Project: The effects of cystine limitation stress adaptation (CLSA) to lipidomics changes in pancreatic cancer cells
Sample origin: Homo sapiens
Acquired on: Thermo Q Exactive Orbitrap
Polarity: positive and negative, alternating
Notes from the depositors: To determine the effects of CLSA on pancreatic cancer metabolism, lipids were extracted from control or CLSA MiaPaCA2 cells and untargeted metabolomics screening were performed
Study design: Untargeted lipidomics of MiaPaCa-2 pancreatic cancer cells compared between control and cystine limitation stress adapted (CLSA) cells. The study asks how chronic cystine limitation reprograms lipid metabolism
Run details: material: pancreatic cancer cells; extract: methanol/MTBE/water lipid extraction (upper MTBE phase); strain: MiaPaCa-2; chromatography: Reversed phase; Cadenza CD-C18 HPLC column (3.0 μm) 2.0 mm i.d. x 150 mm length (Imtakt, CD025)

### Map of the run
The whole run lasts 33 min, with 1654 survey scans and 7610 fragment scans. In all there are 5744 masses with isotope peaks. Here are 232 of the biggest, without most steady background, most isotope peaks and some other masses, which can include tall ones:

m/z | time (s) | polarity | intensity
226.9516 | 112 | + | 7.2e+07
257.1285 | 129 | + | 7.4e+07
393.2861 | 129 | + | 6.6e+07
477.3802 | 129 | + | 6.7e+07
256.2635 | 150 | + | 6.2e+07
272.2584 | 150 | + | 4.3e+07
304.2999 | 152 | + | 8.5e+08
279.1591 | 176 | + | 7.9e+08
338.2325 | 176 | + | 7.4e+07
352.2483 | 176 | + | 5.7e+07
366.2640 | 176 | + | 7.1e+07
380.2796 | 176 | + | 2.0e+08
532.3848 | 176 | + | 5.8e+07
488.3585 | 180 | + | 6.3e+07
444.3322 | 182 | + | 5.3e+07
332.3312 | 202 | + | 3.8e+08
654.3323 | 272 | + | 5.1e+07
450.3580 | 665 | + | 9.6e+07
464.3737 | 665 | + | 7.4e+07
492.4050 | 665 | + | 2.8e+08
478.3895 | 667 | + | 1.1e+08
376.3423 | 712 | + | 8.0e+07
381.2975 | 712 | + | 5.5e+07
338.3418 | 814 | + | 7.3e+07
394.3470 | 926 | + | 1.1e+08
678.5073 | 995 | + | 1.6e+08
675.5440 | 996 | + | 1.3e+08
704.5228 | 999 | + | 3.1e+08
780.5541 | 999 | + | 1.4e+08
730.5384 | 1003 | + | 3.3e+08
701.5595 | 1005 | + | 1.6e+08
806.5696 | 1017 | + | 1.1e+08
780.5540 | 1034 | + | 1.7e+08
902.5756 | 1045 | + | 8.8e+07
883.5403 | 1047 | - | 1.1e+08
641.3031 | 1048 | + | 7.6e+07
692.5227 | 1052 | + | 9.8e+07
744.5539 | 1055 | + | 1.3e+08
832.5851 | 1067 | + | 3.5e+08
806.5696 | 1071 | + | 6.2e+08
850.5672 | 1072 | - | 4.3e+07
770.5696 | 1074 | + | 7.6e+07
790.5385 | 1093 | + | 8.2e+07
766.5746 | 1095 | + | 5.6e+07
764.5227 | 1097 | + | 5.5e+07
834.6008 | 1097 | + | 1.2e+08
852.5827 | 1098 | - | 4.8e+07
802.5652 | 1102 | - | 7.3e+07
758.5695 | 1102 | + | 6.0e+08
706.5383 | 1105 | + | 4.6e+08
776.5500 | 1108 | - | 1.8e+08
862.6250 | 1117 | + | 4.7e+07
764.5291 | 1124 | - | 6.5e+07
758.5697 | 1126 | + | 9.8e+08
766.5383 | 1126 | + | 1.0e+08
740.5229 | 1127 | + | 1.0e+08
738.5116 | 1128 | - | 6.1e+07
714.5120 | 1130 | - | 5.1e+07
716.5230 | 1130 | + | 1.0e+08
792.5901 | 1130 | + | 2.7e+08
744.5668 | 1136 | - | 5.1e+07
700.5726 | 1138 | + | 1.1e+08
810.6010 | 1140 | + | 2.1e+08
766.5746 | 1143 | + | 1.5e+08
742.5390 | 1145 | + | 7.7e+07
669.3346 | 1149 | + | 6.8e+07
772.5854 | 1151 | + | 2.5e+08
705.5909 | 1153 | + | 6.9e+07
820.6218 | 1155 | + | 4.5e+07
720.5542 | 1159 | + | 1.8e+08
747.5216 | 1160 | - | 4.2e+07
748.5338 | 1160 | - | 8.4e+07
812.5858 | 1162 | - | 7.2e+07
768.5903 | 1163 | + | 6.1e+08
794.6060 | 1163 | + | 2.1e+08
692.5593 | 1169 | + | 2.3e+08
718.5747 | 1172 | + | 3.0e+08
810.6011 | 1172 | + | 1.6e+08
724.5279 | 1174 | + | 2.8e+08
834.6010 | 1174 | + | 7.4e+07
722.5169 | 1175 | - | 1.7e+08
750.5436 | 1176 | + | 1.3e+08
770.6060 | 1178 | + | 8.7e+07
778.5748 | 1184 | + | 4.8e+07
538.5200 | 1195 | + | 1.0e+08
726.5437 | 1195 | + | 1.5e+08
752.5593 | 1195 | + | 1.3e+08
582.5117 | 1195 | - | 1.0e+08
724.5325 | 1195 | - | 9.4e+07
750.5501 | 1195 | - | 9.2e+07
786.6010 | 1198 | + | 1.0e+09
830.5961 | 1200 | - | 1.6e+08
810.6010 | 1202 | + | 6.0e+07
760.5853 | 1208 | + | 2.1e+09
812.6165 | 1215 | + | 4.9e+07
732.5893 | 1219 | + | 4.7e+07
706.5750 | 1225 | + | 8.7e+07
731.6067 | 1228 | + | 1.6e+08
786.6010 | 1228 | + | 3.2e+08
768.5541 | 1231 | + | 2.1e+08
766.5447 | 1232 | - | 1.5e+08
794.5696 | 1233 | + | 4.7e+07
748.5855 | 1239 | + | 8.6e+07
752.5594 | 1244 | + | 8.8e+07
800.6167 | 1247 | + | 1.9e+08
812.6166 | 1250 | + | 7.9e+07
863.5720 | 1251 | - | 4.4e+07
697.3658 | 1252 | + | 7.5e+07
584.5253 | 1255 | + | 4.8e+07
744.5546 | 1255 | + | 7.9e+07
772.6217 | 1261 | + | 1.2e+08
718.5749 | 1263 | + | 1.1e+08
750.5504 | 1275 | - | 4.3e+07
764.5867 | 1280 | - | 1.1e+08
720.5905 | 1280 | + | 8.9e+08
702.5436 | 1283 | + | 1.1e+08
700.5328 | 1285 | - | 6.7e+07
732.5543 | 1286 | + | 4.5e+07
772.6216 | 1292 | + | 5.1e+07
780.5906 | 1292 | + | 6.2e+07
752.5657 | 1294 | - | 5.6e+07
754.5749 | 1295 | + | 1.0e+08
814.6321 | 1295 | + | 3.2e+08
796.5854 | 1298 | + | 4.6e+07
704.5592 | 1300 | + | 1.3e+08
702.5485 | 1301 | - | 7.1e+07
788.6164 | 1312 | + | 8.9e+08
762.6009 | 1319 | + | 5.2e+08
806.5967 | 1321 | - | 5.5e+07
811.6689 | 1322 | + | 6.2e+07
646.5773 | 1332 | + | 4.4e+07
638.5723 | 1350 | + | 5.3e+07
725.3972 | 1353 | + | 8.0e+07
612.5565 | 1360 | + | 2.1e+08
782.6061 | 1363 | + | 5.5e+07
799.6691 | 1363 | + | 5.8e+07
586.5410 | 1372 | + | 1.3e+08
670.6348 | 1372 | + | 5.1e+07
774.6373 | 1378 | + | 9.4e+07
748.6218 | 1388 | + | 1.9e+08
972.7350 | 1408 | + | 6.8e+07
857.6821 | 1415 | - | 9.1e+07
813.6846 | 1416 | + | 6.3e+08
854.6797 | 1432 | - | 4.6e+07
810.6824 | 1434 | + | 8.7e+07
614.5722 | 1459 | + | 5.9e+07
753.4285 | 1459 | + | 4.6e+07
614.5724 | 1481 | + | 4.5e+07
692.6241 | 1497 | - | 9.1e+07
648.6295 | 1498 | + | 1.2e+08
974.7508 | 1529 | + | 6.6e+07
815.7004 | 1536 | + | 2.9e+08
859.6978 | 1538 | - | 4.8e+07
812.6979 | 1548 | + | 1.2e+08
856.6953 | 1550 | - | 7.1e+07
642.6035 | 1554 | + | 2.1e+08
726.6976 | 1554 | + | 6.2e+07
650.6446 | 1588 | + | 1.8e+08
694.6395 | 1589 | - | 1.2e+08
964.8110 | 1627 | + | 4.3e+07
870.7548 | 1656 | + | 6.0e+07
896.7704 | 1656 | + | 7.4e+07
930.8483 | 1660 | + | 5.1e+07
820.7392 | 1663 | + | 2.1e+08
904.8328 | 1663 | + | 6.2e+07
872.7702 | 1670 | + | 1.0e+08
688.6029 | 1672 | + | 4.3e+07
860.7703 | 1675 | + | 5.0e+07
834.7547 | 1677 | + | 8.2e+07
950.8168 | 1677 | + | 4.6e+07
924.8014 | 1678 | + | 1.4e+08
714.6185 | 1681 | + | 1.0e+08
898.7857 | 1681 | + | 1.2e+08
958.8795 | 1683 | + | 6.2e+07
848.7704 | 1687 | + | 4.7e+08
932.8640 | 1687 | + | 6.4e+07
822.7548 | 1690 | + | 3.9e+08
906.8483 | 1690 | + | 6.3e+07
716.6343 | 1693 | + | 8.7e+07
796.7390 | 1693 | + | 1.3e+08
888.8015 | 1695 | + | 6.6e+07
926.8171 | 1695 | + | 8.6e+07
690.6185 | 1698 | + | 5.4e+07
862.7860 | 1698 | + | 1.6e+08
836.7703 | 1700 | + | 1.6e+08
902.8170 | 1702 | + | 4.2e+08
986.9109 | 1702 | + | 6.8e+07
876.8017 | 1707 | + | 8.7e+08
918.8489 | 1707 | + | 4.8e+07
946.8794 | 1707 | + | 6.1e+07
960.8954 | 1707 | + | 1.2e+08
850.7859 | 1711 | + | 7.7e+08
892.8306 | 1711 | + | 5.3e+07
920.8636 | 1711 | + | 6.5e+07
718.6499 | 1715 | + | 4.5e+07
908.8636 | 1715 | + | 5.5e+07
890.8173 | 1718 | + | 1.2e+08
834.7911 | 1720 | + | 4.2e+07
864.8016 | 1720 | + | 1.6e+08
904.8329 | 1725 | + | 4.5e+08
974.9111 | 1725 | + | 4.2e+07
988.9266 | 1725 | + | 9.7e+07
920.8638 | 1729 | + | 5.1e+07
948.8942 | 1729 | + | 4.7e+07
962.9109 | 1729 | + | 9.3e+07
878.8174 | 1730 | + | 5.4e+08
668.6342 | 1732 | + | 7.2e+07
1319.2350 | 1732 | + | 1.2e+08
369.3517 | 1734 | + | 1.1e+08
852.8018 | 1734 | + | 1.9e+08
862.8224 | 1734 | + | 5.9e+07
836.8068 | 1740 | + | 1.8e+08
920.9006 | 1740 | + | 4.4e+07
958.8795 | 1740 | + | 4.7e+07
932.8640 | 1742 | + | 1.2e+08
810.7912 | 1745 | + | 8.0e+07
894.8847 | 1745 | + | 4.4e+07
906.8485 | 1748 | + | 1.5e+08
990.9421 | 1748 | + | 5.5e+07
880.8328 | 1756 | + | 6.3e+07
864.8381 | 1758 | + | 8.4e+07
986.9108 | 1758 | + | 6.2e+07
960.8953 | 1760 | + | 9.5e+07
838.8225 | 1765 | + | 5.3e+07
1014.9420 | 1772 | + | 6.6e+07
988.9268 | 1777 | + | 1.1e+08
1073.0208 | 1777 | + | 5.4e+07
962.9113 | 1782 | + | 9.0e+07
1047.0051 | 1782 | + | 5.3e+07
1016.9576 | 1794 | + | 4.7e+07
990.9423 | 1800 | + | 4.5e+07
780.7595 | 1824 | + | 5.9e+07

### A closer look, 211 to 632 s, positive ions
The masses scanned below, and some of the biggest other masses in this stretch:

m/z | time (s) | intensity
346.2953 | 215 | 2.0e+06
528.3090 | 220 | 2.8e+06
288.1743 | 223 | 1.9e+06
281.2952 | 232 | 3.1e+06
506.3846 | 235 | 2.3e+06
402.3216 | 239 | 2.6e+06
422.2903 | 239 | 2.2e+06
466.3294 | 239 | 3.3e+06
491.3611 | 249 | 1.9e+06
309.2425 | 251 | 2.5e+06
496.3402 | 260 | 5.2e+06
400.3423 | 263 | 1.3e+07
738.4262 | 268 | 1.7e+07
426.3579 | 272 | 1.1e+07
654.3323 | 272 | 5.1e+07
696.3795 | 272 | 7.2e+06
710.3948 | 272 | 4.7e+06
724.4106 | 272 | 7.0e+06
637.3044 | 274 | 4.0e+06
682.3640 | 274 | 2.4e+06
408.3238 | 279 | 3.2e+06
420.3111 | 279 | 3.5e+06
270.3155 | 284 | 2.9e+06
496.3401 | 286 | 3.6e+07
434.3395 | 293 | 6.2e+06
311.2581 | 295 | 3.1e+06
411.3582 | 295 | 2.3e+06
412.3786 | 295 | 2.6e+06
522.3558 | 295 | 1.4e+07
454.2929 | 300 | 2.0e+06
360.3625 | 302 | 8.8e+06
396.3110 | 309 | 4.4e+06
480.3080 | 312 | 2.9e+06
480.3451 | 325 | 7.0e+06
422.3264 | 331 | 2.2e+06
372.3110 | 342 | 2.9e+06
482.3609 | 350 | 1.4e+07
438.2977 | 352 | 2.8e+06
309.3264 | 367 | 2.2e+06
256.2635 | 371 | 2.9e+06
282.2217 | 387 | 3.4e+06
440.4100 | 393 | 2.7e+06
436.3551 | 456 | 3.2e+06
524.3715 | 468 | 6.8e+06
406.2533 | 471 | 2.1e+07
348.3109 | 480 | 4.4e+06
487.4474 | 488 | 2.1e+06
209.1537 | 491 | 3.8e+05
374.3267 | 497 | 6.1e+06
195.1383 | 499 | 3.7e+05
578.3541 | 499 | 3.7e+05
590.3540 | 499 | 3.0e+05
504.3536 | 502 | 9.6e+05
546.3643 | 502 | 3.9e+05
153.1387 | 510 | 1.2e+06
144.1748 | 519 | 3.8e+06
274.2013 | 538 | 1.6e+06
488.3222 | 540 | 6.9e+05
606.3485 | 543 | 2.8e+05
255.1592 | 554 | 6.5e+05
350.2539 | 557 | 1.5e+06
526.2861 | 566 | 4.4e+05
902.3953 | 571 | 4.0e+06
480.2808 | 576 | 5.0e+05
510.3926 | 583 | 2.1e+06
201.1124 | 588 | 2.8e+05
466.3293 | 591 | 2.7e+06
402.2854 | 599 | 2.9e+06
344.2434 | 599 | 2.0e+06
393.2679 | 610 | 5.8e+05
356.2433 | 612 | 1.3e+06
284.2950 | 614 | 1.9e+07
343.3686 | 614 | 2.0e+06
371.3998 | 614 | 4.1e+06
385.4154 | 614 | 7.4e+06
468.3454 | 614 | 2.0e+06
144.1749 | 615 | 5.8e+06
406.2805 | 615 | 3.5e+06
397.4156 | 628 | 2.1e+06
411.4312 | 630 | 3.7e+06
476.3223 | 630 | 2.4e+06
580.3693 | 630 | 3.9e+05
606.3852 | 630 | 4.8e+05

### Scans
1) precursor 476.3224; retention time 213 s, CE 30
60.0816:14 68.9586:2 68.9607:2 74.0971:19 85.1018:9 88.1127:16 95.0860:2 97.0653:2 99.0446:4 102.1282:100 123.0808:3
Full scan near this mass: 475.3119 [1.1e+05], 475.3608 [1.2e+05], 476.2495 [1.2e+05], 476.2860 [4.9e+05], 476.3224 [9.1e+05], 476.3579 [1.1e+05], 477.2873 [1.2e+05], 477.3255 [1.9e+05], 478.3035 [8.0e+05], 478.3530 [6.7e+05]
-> Ranked ion formulas (unconfirmed): C24H46NO8+, score 0.87. Assuming C24H46NO8+: fragments: 102.1282 C6H16N+, 88.1127 C5H14N+, 85.1018 C6H13+, 74.0971 C4H12N+, 60.0816 C3H10N+.

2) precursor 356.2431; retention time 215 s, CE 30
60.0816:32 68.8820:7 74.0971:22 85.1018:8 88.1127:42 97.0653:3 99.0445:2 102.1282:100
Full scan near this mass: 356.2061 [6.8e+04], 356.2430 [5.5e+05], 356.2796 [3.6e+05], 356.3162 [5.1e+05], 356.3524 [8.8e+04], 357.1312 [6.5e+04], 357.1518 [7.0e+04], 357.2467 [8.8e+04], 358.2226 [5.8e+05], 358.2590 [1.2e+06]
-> Ion formula probably C19H34NO5+. Estimated probability 0.87. The spectrum may be mixed.
Peak assignments:
- 102.1282 C6H16N+
- 88.1127 C5H14N+
- 85.1018 C6H13+
- 74.0971 C4H12N+
- 60.0816 C3H10N+
Structure candidates for C19H30O5 [M+NH4]+, most likely first:
- Dodecyl gallate, CCCCCCCCCCCCOC(=O)c1cc(O)c(O)c(O)c1 (18%)
- not listed (82%)

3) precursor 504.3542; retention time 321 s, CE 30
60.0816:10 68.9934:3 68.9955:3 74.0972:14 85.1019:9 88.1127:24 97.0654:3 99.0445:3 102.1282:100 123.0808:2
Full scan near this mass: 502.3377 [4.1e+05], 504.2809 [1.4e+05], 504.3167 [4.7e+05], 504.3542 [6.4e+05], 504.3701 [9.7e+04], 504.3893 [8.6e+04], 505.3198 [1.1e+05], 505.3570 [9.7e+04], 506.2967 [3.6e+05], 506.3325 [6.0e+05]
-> Ranked ion formulas (unconfirmed): C26H50NO8+, score 0.77. Assuming C26H50NO8+: fragments: 102.1282 C6H16N+, 88.1127 C5H14N+, 85.1019 C6H13+, 74.0972 C4H12N+, 60.0816 C3H10N+. The spectrum may be mixed.

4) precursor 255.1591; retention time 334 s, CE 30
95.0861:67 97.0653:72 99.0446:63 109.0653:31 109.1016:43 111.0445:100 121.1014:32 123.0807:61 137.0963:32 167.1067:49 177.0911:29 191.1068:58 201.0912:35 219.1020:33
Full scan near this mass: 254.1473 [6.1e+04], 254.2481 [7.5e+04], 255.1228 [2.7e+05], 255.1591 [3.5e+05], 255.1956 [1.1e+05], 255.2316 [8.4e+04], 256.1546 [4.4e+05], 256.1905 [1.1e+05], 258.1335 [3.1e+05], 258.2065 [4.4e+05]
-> C14H23O4+; most likely C14H22O4 as [M+H]+. No structure assigned. Estimated probability 0.78. The spectrum may be mixed.
Peak assignments:
- 191.1068 C12H15O2+
- 177.0911 C11H13O2+
- 167.1067 C10H15O2+ loss of C4H8O2
- 137.0963 C9H13O+
- 123.0807 C8H11O+
- 121.1014 C9H13+
- 111.0445 C6H7O2+
- 109.1016 C8H13+
- 109.0653 C7H9O+
- 99.0446 C5H7O2+
- 97.0653 C6H9O+
- 95.0861 C7H11+

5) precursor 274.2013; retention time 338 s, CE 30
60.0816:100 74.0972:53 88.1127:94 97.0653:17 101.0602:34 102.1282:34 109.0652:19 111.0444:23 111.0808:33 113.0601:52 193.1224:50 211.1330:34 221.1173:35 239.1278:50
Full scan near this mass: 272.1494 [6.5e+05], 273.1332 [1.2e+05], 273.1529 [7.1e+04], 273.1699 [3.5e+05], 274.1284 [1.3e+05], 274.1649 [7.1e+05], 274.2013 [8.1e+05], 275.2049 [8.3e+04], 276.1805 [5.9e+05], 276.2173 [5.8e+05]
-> Ion formula probably C14H28NO4+. Estimated probability 0.85. The spectrum may be mixed.
Peak assignments:
- 211.1330 C12H19O3+
- 193.1224 C12H17O2+
- 113.0601 C6H9O2+
- 111.0808 C7H11O+
- 111.0444 C6H7O2+
- 109.0652 C7H9O+
- 101.0602 C5H9O2+
- 97.0653 C6H9O+

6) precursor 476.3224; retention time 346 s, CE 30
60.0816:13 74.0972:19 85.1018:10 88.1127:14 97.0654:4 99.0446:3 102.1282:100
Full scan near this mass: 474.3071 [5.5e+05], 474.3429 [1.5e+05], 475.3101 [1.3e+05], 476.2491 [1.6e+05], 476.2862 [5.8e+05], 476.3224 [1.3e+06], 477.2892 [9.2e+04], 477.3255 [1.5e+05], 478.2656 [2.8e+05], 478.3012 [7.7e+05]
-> Ranked ion formulas (unconfirmed): C24H46NO8+, score 0.86. Assuming C24H46NO8+: assigned product ions: 102.1282 C6H16N+, 88.1127 C5H14N+, 85.1018 C6H13+, 74.0972 C4H12N+, 60.0816 C3H10N+.

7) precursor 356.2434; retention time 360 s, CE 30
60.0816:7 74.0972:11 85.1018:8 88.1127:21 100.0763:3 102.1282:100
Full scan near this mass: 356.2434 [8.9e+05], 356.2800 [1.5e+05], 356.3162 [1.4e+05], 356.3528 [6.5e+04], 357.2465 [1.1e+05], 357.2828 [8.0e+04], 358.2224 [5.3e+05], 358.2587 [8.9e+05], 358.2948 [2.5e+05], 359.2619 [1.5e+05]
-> Ion formula probably C19H34NO5+. Estimated probability 0.87.
Peak assignments:
- 102.1282 C6H16N+
- 88.1127 C5H14N+
- 85.1018 C6H13+
- 74.0972 C4H12N+
- 60.0816 C3H10N+
Structure candidates for C19H30O5 [M+NH4]+, most likely first:
- Dodecyl gallate, CCCCCCCCCCCCOC(=O)c1cc(O)c(O)c(O)c1 (18%)
- not listed (82%)

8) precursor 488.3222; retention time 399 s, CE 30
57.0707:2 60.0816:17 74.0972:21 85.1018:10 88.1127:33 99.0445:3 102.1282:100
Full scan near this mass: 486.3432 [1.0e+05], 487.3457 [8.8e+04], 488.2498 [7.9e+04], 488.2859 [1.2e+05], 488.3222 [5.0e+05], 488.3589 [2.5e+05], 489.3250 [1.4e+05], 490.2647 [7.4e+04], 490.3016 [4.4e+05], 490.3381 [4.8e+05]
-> Ranked ion formulas (unconfirmed): C25H46NO8+, score 0.87. Small ions: 102.1282 C6H16N+, 88.1127 C5H14N+, 85.1018 C6H13+, 74.0972 C4H12N+.

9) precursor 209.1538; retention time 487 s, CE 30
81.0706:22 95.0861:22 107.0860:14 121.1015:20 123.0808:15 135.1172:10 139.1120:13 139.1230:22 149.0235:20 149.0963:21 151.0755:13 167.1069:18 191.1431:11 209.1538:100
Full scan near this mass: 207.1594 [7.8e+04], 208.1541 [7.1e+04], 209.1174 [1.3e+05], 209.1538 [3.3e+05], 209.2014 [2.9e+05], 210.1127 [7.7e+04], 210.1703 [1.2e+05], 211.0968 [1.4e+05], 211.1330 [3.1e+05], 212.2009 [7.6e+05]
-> Ion formula C13H21O2+; adduct and structure open. Estimated probability 0.99.
Peak assignments:
- 209.1538 precursor
- 191.1431 C13H19O+ loss of H2O
- 167.1069 C10H15O2+ loss of C3H6
- 151.0755 C9H11O2+ loss of C4H10
- 149.0963 C10H13O+ loss of C3H8O
- 139.1120 C9H15O+ loss of C4H6O
- 135.1172 C10H15+ loss of C3H6O2
- 123.0808 C8H11O+ loss of C5H10O
- 121.1015 C9H13+ loss of C4H8O2
- 107.0860 C8H11+
- 95.0861 C7H11+
- 81.0706 C6H9+

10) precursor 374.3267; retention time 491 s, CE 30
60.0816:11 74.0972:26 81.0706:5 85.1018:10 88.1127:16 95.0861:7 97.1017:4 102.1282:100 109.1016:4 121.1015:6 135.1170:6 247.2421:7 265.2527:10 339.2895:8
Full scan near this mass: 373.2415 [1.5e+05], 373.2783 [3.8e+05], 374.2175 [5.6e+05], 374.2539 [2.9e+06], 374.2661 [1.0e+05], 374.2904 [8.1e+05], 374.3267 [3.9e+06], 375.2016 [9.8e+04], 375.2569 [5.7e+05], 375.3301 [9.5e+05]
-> Ion formula C21H44NO4+; adduct and structure open. Estimated probability 1.00.
Peak assignments:
- 339.2895 C21H39O3+ loss of H2O + NH3
- 265.2527 C18H33O+
- 247.2421 C18H31+
- 135.1170 C10H15+
- 121.1015 C9H13+
- 109.1016 C8H13+
- 97.1017 C7H13+
- 95.0861 C7H11+
- 85.1018 C6H13+
- 81.0706 C6H9+

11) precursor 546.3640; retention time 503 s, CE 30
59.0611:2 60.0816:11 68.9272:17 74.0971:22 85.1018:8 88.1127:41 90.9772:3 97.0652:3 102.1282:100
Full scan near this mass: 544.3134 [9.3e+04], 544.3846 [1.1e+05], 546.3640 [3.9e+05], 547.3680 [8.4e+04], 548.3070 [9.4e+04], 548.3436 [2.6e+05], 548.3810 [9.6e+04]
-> Ranked ion formulas (unconfirmed): C28H52NO9+, score 0.79. Small ions: 102.1282 C6H16N+, 88.1127 C5H14N+, 85.1018 C6H13+, 74.0971 C4H12N+.

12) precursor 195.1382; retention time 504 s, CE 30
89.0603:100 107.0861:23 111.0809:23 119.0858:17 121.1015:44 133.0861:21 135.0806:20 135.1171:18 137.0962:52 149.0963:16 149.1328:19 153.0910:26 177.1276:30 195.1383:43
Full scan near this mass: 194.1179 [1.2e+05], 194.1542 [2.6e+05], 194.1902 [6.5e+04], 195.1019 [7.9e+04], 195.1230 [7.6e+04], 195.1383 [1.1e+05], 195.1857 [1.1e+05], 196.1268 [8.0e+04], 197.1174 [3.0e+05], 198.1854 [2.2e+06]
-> Ion formula C12H19O2+; adduct and structure open. Estimated probability 1.00.
Peak assignments:
- 195.1383 precursor
- 177.1276 C12H17O+ loss of H2O
- 153.0910 C9H13O2+ loss of C3H6
- 149.1328 C11H17+ loss of CH2O2
- 149.0963 C10H13O+ loss of C2H6O
- 137.0962 C9H13O+ loss of C3H6O
- 135.1171 C10H15+ loss of C2H4O2
- 135.0806 C9H11O+ loss of C3H8O
- 121.1015 C9H13+ loss of C3H6O2
- 119.0858 C9H11+ loss of C3H8O2
- 111.0809 C7H11O+ loss of C5H8O
- 107.0861 C8H11+ loss of C4H8O2

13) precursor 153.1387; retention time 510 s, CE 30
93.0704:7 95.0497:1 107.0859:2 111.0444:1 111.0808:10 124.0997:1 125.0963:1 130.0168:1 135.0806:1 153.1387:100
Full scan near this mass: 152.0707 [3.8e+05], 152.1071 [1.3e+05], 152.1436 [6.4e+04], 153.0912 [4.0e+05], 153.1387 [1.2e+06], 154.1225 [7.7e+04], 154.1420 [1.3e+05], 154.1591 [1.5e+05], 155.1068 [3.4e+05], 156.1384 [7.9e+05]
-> Ion formula probably C9H17N2+.

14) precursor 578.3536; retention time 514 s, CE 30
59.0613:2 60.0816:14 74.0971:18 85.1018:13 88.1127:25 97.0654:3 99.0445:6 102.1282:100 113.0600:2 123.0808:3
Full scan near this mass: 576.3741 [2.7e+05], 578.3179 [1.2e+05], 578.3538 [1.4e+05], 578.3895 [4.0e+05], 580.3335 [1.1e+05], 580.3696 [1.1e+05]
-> Ranked ion formulas (unconfirmed): C28H52NO11+, score 0.70. Assuming C28H52NO11+: assigned product ions: 99.0445 C5H7O2+, 85.1018 C6H13+. The spectrum may be mixed.

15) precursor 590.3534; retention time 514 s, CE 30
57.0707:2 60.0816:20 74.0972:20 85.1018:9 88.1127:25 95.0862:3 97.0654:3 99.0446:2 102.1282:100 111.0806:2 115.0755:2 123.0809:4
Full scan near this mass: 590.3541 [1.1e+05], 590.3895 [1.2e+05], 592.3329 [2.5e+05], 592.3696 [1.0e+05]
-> Ranked ion formulas (unconfirmed): C29H52NO11+, score 0.63. Small ions: 102.1282 C6H16N+, 88.1127 C5H14N+, 85.1018 C6H13+, 74.0972 C4H12N+. The spectrum may be mixed.

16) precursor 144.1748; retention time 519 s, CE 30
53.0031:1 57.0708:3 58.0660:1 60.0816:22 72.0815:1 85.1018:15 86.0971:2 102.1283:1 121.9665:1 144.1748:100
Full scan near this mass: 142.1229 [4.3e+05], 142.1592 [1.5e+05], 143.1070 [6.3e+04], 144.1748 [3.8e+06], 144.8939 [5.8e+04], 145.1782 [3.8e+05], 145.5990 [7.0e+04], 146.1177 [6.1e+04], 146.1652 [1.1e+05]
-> Ion formula probably C9H22N+. This spectrum alone may not be enough to confirm it. Estimated probability 0.84.
Peak assignments:
- 144.1748 precursor
- 102.1283 C6H16N+ loss of C3H6
- 86.0971 C5H12N+ loss of C4H10
- 85.1018 C6H13+ loss of C3H9N
- 60.0816 C3H10N+ loss of C6H12
- 57.0708 C4H9+ loss of C5H13N

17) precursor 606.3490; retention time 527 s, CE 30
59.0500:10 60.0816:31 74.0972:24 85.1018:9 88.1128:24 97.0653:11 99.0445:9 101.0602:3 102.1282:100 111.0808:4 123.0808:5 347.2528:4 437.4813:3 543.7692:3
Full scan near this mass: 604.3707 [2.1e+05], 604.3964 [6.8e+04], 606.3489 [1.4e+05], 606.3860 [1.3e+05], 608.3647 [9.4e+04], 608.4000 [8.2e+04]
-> Small ions: 123.0808 C8H11O+, 102.1282 C6H16N+, 99.0445 C5H7O2+, 97.0653 C6H9O+, 88.1128 C5H14N+, 85.1018 C6H13+, 74.0972 C4H12N+, 59.0500 C3H7O+.

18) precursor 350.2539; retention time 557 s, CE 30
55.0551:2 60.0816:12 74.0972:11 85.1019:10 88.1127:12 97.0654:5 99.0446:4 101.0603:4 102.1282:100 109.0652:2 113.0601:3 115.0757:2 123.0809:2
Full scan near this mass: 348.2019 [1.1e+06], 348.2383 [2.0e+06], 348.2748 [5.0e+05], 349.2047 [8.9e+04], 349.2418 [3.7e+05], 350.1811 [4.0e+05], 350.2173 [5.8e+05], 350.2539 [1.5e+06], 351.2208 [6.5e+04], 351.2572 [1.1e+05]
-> Ion formula probably C17H36NO6+. Estimated probability 0.73.
Peak assignments:
- 101.0603 C5H9O2+
- 97.0654 C6H9O+
- 85.1019 C6H13+

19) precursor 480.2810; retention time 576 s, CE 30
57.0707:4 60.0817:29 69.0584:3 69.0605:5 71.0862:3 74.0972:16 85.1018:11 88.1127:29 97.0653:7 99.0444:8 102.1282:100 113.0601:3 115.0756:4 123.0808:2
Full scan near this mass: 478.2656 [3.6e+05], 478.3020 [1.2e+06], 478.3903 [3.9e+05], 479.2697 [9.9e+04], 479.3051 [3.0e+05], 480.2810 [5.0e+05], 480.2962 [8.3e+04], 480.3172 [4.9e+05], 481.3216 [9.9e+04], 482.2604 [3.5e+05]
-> Ranked ion formulas (unconfirmed): C22H42NO10+, score 0.73. Assuming C22H42NO10+: fragment formulas: 99.0444 C5H7O2+, 97.0653 C6H9O+, 85.1018 C6H13+. The spectrum may be mixed.

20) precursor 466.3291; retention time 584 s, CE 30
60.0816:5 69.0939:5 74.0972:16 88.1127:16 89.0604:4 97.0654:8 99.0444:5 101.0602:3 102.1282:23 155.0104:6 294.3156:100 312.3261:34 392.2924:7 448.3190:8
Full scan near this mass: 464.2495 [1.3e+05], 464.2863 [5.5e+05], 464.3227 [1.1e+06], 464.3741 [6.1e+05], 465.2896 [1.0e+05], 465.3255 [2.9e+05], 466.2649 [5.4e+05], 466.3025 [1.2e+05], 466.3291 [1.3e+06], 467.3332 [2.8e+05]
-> C23H48NO6P, [M+H]+: LPE O-18:1 or an isomer (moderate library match). Double-bond position and branching are not determined. Belongs to ether lysophosphatidylethanolamine.
Peak assignments:
- 392.2924 C20H43NO4P+ loss of C3H6O2
- 312.3261 C20H42NO+
- 294.3156 C20H40N+
- 155.0104 C3H8O5P+

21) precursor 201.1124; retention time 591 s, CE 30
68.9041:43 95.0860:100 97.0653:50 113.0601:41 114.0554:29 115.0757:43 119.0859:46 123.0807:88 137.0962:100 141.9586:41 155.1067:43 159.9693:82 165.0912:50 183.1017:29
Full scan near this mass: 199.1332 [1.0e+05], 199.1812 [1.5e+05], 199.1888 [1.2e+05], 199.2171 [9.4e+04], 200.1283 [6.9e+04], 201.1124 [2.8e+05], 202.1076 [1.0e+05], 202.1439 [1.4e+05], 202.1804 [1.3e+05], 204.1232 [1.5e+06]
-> Ion formula C10H17O4+; adduct and structure open. Estimated probability 0.99.
Peak assignments:
- 183.1017 C10H15O3+ loss of H2O
- 165.0912 C10H13O2+ loss of 2 H2O
- 155.1067 C9H15O2+ loss of CH2O2
- 137.0962 C9H13O+ loss of CH2O2 + H2O
- 123.0807 C8H11O+ loss of C2H6O3
- 119.0859 C9H11+
- 115.0757 C6H11O2+ loss of C4H6O2
- 113.0601 C6H9O2+ loss of C4H8O2
- 97.0653 C6H9O+
- 95.0860 C7H11+

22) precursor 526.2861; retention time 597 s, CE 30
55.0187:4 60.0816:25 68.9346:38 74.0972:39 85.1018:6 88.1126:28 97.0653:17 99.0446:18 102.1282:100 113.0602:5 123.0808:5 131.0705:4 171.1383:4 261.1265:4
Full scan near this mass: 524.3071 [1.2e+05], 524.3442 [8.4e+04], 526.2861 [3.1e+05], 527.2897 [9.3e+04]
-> Small ions: 113.0602 C6H9O2+, 102.1282 C6H16N+, 99.0446 C5H7O2+, 97.0653 C6H9O+, 88.1126 C5H14N+, 85.1018 C6H13+, 74.0972 C4H12N+.

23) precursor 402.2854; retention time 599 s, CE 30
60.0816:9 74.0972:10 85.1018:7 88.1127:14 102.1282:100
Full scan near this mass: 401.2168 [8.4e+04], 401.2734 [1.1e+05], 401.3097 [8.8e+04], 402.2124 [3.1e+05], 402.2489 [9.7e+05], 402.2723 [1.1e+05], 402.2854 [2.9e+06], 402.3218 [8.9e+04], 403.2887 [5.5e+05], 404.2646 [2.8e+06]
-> Ion formula probably C21H40NO6+. Estimated probability 0.72.
Peak assignments:
- 102.1282 C6H16N+
- 88.1127 C5H14N+
- 85.1018 C6H13+
- 74.0972 C4H12N+
- 60.0816 C3H10N+

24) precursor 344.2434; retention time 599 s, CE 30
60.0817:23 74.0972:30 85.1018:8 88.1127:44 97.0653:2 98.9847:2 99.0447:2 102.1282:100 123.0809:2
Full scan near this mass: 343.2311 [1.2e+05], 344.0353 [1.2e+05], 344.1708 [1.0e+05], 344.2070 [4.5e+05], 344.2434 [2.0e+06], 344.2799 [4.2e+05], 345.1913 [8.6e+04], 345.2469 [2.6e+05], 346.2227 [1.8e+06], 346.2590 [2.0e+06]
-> Ion formula probably C18H34NO5+. Estimated probability 0.81.
Peak assignments:
- 102.1282 C6H16N+
- 88.1127 C5H14N+
- 85.1018 C6H13+
- 74.0972 C4H12N+
- 60.0817 C3H10N+

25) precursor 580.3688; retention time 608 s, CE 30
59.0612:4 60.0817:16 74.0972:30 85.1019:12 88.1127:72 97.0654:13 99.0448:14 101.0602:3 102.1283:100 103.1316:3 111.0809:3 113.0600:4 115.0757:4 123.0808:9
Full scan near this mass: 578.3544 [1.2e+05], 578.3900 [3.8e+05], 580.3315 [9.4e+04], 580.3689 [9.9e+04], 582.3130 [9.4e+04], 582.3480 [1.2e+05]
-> Ranked ion formulas (unconfirmed): C28H54NO11+, score 0.52. Assuming C28H54NO11+: fragments: 123.0808 C8H11O+, 99.0448 C5H7O2+, 97.0654 C6H9O+, 85.1019 C6H13+.

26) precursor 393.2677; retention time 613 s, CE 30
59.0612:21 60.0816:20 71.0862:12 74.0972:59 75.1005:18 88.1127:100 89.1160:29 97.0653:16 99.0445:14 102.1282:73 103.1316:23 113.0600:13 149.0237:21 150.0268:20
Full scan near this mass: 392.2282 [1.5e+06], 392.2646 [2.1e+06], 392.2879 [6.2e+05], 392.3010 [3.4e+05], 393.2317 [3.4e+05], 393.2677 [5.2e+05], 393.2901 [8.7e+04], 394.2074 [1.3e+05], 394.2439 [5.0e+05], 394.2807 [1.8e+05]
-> Small ions: 113.0600 C6H9O2+, 102.1282 C6H16N+, 99.0445 C5H7O2+, 97.0653 C6H9O+, 88.1127 C5H14N+, 74.0972 C4H12N+, 71.0862 C5H11+, 60.0816 C3H10N+.

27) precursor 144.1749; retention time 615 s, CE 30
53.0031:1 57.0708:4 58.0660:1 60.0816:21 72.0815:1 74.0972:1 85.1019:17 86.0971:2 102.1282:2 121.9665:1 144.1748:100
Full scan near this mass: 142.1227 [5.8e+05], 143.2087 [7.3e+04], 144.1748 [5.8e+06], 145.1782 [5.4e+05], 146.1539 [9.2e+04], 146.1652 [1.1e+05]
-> Ion formula probably C9H22N+. This spectrum alone may not be enough to confirm it. Estimated probability 0.84.
Peak assignments:
- 144.1748 precursor
- 102.1282 C6H16N+ loss of C3H6
- 86.0971 C5H12N+ loss of C4H10
- 85.1019 C6H13+ loss of C3H9N
- 60.0816 C3H10N+ loss of C6H12
- 57.0708 C4H9+ loss of C5H13N

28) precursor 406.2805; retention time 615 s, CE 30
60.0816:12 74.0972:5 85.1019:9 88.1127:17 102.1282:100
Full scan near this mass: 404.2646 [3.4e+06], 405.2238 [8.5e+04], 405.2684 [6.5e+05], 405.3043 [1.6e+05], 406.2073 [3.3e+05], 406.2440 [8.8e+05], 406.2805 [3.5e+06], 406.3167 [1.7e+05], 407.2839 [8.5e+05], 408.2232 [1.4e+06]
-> Ion formula probably C20H40NO7+. Another ion of the same compound would help confirm this. Estimated probability 0.67.
Peak assignments:
- 102.1282 C6H16N+
- 88.1127 C5H14N+
- 85.1019 C6H13+
- 74.0972 C4H12N+
- 60.0816 C3H10N+

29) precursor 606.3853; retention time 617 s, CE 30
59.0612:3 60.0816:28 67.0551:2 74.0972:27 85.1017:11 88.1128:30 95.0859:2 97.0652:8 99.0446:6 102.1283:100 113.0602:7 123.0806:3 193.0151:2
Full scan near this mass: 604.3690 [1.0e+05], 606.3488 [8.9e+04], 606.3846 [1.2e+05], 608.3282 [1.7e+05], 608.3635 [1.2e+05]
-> Ranked ion formulas (unconfirmed): C30H56NO11+, score 0.62. Assuming C30H56NO11+: fragments: 113.0602 C6H9O2+, 99.0446 C5H7O2+, 97.0652 C6H9O+, 85.1017 C6H13+.

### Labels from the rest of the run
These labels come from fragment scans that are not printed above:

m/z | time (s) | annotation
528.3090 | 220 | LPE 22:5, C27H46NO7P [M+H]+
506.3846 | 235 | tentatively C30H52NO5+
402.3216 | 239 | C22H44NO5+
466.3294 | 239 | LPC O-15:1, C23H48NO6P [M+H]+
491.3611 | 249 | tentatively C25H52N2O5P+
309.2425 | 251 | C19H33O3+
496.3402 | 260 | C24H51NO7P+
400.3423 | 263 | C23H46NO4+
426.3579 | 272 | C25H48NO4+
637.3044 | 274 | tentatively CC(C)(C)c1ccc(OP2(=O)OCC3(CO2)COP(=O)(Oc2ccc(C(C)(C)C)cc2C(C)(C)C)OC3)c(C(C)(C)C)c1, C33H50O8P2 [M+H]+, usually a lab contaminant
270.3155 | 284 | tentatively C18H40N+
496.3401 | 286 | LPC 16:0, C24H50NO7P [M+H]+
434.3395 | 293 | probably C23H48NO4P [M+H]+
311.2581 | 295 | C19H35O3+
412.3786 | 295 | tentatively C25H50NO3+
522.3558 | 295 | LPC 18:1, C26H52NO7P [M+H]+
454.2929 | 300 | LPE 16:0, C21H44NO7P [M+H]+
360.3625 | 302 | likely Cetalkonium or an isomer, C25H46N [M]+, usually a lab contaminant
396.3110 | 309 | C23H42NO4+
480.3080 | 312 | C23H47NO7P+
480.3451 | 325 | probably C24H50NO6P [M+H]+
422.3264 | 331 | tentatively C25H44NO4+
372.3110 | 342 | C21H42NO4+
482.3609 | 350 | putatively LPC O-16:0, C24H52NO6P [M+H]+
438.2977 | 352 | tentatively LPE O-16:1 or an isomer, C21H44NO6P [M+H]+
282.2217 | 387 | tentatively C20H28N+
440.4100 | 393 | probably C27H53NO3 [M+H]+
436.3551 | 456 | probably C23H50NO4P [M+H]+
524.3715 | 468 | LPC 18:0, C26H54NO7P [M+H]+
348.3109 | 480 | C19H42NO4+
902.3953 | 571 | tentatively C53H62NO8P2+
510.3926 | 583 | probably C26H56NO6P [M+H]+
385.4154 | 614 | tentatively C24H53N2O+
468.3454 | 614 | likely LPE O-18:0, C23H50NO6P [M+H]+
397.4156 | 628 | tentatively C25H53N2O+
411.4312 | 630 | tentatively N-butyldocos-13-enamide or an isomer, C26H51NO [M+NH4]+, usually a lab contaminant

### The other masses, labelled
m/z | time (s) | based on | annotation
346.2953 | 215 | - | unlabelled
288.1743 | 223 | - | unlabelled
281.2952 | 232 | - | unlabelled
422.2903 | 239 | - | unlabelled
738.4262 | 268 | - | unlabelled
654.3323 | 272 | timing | probably [M+NH4]+ of the molecule that gives 637.3044 (C33H50O8P2), usually a lab contaminant
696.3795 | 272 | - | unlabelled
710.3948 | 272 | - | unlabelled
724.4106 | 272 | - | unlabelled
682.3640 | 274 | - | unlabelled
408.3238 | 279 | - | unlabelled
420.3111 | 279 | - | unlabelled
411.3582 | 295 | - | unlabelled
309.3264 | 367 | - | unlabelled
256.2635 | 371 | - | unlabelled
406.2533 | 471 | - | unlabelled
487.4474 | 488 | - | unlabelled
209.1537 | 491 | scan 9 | C13H21O2+
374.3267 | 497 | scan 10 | C21H44NO4+
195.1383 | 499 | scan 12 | C12H19O2+
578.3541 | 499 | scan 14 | unlabelled
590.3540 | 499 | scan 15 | unlabelled
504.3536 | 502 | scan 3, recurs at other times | unlabelled (perhaps background, or a peak's tail)
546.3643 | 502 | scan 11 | unlabelled
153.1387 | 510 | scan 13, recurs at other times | tentatively C9H17N2+ (perhaps background, or a peak's tail)
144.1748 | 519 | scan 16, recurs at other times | tentatively C9H22N+ (perhaps background, or a peak's tail)
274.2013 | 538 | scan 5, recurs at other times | tentatively C14H28NO4+ (the spectrum may be mixed) (perhaps background, or a peak's tail)
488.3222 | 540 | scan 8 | unlabelled
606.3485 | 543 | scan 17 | unlabelled
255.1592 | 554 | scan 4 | probably C14H22O4 [M+H]+ (the spectrum may be mixed)
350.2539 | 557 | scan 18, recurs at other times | tentatively C17H36NO6+ (perhaps background, or a peak's tail)
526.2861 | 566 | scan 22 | unlabelled
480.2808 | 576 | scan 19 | unlabelled
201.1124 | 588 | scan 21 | C10H17O4+
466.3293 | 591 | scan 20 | tentatively LPE O-18:1 or an isomer, C23H48NO6P [M+H]+
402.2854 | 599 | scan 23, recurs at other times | tentatively C21H40NO6+ (perhaps background, or a peak's tail)
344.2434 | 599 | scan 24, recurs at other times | tentatively C18H34NO5+ (perhaps background, or a peak's tail)
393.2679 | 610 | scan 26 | unlabelled
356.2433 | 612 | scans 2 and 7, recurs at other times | tentatively C19H34NO5+ (the spectrum may be mixed) (perhaps background, or a peak's tail)
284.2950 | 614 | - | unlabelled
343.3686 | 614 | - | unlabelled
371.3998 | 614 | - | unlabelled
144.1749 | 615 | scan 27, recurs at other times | tentatively C9H22N+ (perhaps background, or a peak's tail)
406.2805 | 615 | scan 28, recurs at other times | tentatively C20H40NO7+ (perhaps background, or a peak's tail)
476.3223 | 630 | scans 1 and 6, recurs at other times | unlabelled (perhaps background, or a peak's tail)
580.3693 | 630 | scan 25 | unlabelled
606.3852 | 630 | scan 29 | unlabelled

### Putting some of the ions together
- At 274 s, 2 masses probably come from one molecule, tentatively CC(C)(C)c1ccc(OP2(=O)OCC3(CO2)COP(=O)(Oc2ccc(C(C)(C)C)cc2C(C)(C)C)OC3)c(C(C)(C)C)c1 (C33H50O8P2), usually a lab contaminant: 637.3044 [M+H]+ and 654.3323 [M+NH4]+.